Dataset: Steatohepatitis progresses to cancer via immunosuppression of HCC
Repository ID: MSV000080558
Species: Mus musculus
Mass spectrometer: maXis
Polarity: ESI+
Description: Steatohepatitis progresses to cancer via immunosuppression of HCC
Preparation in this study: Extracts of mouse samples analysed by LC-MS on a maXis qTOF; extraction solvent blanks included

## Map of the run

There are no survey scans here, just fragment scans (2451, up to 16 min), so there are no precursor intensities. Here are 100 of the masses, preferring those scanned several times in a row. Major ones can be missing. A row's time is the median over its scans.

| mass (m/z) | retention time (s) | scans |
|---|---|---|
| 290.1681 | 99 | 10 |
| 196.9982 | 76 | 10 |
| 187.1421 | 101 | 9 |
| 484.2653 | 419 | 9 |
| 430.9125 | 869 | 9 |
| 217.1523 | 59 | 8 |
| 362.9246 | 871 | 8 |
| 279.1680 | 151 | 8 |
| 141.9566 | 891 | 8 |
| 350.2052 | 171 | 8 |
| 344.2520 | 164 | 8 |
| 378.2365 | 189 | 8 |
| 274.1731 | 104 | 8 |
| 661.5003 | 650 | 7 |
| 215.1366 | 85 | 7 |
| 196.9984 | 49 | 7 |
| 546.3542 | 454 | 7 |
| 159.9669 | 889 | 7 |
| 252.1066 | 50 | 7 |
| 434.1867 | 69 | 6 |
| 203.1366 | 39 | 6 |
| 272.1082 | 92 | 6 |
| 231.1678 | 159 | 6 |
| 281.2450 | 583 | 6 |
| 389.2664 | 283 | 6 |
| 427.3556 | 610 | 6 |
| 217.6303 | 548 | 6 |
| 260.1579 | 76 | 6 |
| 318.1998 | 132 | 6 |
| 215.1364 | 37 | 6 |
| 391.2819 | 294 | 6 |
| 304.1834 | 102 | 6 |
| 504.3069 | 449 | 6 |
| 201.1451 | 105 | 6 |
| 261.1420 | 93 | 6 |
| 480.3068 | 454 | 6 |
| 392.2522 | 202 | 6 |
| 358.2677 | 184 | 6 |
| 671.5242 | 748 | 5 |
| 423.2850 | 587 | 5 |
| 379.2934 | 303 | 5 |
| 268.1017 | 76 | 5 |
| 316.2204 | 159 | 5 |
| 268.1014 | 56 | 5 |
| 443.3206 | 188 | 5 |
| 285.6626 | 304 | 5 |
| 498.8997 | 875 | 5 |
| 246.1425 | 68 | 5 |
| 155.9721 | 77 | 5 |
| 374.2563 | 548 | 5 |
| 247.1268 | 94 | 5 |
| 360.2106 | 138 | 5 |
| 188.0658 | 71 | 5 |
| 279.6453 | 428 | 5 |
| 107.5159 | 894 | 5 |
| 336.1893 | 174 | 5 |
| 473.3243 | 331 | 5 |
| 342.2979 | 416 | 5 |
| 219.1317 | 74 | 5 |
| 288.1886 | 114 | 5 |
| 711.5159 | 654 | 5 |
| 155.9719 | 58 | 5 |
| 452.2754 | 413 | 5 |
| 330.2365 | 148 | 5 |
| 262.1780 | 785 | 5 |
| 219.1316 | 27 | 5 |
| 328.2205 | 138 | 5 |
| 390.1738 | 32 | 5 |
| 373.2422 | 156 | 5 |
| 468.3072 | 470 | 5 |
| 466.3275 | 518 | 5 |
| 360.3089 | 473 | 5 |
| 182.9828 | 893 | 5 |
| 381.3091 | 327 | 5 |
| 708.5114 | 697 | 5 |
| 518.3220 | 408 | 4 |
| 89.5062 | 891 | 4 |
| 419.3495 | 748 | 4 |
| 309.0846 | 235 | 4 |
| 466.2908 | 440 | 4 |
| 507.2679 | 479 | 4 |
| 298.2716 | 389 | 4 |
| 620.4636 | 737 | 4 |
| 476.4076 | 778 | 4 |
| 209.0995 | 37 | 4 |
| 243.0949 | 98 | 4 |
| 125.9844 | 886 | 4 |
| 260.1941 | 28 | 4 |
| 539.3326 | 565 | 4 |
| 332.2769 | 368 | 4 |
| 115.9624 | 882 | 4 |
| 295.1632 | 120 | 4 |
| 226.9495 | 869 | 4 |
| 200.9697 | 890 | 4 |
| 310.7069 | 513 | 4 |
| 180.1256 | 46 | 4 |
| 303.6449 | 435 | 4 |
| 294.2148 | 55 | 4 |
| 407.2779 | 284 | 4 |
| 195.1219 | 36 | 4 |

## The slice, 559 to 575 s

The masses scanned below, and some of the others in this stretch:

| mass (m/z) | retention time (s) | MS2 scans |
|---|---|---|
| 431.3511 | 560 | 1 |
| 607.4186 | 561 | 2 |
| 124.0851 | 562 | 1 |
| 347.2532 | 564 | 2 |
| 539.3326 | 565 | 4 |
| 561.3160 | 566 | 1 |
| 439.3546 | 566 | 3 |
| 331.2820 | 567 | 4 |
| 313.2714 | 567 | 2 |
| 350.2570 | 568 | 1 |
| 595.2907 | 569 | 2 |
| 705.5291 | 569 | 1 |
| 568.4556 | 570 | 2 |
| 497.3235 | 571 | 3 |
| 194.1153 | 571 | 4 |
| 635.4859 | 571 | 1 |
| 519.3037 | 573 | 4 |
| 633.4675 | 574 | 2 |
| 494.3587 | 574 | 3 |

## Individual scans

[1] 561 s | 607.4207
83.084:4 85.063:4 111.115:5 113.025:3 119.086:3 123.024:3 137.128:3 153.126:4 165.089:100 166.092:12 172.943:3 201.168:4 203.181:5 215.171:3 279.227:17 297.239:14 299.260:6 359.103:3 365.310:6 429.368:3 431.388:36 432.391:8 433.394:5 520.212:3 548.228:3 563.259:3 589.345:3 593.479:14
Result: Likely formula C35H58O8 ([M+H]+, ion C35H59O8+). Estimated probability 0.82.
Fragment ions:
- 431.388 C29H51O2+ (loss of C6H8O6)
- 299.260 C18H35O3+
- 203.181 C15H23+
- 165.089 C10H13O2+
- 111.115 C8H15+
- 85.063 C5H9O+
- 83.084 C6H11+

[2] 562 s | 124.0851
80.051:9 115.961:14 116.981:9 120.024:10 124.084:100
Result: Likely inorganic or metal-containing ion. A better scan would help confirm this. Estimated probability 0.74.

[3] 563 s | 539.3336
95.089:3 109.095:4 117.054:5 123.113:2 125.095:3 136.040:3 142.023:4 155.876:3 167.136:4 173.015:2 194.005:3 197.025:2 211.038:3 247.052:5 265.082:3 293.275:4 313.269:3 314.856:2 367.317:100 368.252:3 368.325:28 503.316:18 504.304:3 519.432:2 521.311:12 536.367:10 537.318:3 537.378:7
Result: Probably LPG 20:1, C26H51O9P, as [M+H]+. Estimated probability 0.75.
Fragment ions:
- 503.316 C26H48O7P+ (loss of 2 H2O)
- 367.317 C23H43O3+ (loss of C3H9O6P)
- 117.054 C5H9O3+

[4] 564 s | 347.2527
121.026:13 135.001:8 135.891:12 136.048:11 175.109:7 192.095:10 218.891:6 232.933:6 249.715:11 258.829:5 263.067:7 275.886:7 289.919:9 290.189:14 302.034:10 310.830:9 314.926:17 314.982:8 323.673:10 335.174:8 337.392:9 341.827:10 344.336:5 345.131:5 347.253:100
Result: Tentative composition C20H36NaO3+. This ion alone may not settle the call.

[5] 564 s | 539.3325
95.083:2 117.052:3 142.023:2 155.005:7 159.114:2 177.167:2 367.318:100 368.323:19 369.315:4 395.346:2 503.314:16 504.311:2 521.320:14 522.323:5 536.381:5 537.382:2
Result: A weak lead: LPG 20:1, C26H51O9P, [M+H]+. Estimated probability 0.64.
Fragment ions:
- 521.320 C26H50O8P+ (loss of H2O)
- 503.314 C26H48O7P+ (loss of 2 H2O)
- 367.318 C23H43O3+ (loss of C3H9O6P)

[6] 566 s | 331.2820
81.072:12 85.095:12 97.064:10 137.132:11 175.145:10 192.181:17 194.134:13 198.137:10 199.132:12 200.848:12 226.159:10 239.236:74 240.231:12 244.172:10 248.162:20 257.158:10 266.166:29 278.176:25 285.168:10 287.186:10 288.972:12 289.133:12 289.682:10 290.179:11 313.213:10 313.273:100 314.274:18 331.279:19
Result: A weak lead: MG 16:0, C19H38O4, [M+H]+. Some main peaks are unassigned, so the spectrum may be mixed.

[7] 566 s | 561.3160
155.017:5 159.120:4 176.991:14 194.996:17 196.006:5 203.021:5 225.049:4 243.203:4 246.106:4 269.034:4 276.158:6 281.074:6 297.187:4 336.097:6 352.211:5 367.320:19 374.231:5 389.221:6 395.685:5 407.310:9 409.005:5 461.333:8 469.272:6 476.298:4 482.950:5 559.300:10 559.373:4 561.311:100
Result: Appears at about the same time as scan 3, and the two masses fit one molecule, C26H51O9P, as [M+H]+ there and [M+Na]+ here. A weak lead: LPG 20:1, C26H51O9P, [M+Na]+. This ion alone may not settle the call. Estimated probability 0.54.
Fragment ions:
- 561.311 C26H51NaO9P+ (precursor)
- 461.333 C23H51NaO5P+ (loss of C3O4)
- 389.221 C23H34O3P+
- 225.049 C5H15NaO6P+
- 176.991 C3H7NaO5P+

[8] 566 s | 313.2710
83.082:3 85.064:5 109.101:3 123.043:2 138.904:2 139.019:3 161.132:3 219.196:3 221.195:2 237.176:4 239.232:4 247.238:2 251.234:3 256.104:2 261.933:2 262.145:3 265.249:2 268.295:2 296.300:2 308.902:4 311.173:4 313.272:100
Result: Tentative composition C19H37O3+. A better scan would help confirm this.

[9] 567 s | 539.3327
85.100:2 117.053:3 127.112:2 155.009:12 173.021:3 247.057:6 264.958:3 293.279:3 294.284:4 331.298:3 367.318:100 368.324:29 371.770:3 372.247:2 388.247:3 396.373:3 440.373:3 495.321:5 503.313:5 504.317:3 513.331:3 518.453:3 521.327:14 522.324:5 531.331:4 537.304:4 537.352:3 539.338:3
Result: A weak lead: LPG 20:1, C26H51O9P, [M+H]+. Estimated probability 0.63.
Fragment ions:
- 539.338 C26H52O9P+ (precursor)
- 521.327 C26H50O8P+ (loss of H2O)
- 503.313 C26H48O7P+ (loss of 2 H2O)
- 367.318 C23H43O3+ (loss of C3H9O6P)
- 155.009 C3H8O5P+

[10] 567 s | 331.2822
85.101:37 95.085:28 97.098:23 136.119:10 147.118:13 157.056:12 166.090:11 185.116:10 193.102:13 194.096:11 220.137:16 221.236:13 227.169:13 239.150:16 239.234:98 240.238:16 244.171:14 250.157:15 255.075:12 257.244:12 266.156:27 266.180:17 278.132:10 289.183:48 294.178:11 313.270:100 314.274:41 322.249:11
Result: Tentative composition C19H39O4+. Some main peaks are unassigned, so the spectrum may be mixed.

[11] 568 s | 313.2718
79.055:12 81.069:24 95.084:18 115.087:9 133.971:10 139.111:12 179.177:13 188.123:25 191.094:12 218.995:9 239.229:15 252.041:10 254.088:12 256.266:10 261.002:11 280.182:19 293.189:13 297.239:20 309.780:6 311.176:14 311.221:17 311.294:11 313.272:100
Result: Tentative composition C19H37O3+. A better scan would help confirm this. Some main peaks are unassigned, so the spectrum may be mixed.

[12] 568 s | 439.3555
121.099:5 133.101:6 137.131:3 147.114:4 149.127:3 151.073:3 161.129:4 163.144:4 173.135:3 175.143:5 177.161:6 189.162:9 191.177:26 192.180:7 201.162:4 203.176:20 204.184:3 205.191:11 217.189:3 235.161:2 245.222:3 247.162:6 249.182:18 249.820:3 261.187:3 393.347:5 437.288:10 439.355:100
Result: Ion formula C30H47O2+; adduct and structure open. A better scan would help confirm this.

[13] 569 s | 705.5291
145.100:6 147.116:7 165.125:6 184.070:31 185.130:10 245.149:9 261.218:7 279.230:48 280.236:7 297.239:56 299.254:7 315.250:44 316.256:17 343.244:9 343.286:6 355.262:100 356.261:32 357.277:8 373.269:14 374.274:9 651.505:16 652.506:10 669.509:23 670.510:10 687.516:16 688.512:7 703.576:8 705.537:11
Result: Losses from the precursor: H2O to 687.516, 2 H2O to 669.509.

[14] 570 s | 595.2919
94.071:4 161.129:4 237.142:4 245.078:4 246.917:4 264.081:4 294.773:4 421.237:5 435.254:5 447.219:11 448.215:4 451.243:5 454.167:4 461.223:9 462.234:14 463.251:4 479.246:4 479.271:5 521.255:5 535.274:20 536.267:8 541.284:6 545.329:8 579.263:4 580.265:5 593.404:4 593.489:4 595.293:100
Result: Tentative composition C35H39N4O5+. A better scan would help confirm this. Estimated probability 0.76.
Fragment ions:
- 595.293 C35H39N4O5+ (precursor)
- 579.263 C34H35N4O5+ (loss of CH4)
- 541.284 C32H37N4O4+ (loss of C3H2O)
- 535.274 C33H35N4O3+ (loss of C2H4O2)
- 521.255 C32H33N4O3+ (loss of C3H6O2)
- 479.271 C32H35N2O2+ (loss of C3H4N2O3)
- 479.246 C30H31N4O2+ (loss of C5H8O3)
- 463.251 C30H31N4O+ (loss of C5H8O4)
- 462.234 C27H32N3O4+ (loss of C8H7NO)
- 461.223 C31H29N2O2+ (loss of C4H10N2O3)
- 454.167 C28H24NO5+ (loss of C7H15N3)
- 451.243 C28H35O5+ (loss of C7H4N4)
- 237.142 C9H21N2O5+
- 161.129 C7H17N2O2+

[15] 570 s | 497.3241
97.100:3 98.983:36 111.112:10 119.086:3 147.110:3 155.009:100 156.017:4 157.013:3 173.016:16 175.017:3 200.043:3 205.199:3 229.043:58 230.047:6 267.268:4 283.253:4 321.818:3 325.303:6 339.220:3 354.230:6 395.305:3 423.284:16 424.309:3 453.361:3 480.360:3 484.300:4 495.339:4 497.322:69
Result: Probably LPG O-18:1, C24H49O8P, as [M+H]+. Estimated probability 0.87.
Fragment ions:
- 497.322 C24H50O8P+ (precursor)
- 423.284 C21H44O6P+ (loss of C3H6O2)
- 155.009 C3H8O5P+
- 98.983 H4O4P+

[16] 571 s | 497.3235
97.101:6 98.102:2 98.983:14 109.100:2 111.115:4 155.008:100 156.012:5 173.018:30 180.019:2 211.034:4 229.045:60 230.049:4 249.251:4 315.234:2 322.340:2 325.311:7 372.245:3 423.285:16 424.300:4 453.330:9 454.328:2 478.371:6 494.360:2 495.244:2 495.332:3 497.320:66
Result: Ion formula C24H50O8P+; adduct and structure open.

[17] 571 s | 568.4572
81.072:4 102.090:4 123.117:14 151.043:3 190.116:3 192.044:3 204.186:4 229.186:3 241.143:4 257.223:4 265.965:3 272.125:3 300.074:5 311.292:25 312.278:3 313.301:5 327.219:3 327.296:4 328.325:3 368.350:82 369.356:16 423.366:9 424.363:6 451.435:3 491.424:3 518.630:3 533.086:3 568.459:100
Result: Likely formula C33H61NO6 ([M+H]+, ion C33H62NO6+). Estimated probability 0.77.
Fragment ions:
- 568.459 C33H62NO6+ (precursor)
- 423.366 C30H47O+
- 368.350 C23H46NO2+
- 311.292 C20H39O2+
- 257.223 C19H29+
- 241.143 C13H21O4+
- 123.117 C9H15+
- 102.090 C5H12NO+
Ranked candidates for C33H61NO6 [M+H]+:
- CCCCCCCCCCCCCCCCCC(=O)OCCN1C(C)(C)CC(OC(=O)CCC(=O)O)CC1(C)C (in silico), p=21%
- other, p=79%

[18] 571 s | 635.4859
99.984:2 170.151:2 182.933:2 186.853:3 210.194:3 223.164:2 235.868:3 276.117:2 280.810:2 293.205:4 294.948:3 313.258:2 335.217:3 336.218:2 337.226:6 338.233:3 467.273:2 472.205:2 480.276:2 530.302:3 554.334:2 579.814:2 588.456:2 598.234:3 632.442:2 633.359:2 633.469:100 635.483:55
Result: Tentative composition C36H68NaO7+. A better scan would help confirm this.

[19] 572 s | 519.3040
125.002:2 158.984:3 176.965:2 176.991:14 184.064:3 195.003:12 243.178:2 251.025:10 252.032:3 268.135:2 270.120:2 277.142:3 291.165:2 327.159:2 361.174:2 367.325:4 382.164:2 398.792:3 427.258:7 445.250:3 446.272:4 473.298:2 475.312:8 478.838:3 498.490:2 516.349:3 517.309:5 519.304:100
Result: Appears at about the same time as scan 15, and together they fit one molecule, C24H49O8P, as [M+H]+ there and [M+Na]+ here. Probably LPG O-18:1, C24H49O8P, as [M+Na]+. This ion alone may not settle the call. Estimated probability 0.82.
Fragment ions:
- 519.304 C24H49NaO8P+ (precursor)
- 475.312 C23H49NaO6P+ (loss of CO2)
- 473.298 C23H47NaO6P+ (loss of CH2O2)
- 361.174 C15H31NaO6P+ (loss of C9H18O2)
- 327.159 C13H28O7P+ (loss of C11H21NaO)
- 176.991 C3H7NaO5P+
- 158.984 C5H4O4P+

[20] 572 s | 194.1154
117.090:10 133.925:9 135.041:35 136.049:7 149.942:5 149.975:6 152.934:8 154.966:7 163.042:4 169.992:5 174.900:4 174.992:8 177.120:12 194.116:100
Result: Tentative composition C11H16NO2+. A better scan would help confirm this.

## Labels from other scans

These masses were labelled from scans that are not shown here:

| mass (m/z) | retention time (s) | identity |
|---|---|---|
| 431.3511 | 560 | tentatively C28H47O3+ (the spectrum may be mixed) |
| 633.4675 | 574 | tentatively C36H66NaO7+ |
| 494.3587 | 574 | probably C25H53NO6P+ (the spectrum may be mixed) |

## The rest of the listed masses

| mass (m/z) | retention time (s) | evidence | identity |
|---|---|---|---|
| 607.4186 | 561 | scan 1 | probably C35H58O8 [M+H]+ |
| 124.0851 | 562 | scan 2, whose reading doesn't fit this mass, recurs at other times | not assigned (perhaps background, or a peak's tail) |
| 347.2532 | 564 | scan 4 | tentatively C20H36NaO3+ |
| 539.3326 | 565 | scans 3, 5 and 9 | likely LPG 20:1, C26H51O9P [M+H]+ |
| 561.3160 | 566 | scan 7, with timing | probably [M+Na]+ of the molecule that gives 539.3326 (likely LPG 20:1) |
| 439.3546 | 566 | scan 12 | probably C30H47O2+ |
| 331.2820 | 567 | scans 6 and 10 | tentatively MG 16:0, C19H38O4 [M+H]+ (the spectrum may be mixed) |
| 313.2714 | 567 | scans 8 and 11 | tentatively C19H37O3+ |
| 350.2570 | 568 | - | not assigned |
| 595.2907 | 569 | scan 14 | tentatively C35H39N4O5+ |
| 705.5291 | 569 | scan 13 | not assigned |
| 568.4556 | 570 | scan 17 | probably C33H61NO6 [M+H]+ |
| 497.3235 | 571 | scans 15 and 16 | likely LPG O-18:1, C24H49O8P [M+H]+ |
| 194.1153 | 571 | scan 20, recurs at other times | tentatively C11H16NO2+ (perhaps background, or a peak's tail) |
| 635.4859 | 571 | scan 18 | tentatively C36H68NaO7+ |
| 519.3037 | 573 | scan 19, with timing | probably [M+Na]+ of the molecule that gives 497.3235 (likely LPG O-18:1) |

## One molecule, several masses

- At 565 s, 2 masses probably come from one molecule, likely LPG 20:1 (C26H51O9P): 539.3326 [M+H]+ and 561.3160 [M+Na]+.
- At 571 s, 2 masses probably come from one molecule, likely LPG O-18:1 (C24H49O8P): 497.3235 [M+H]+ and 519.3037 [M+Na]+.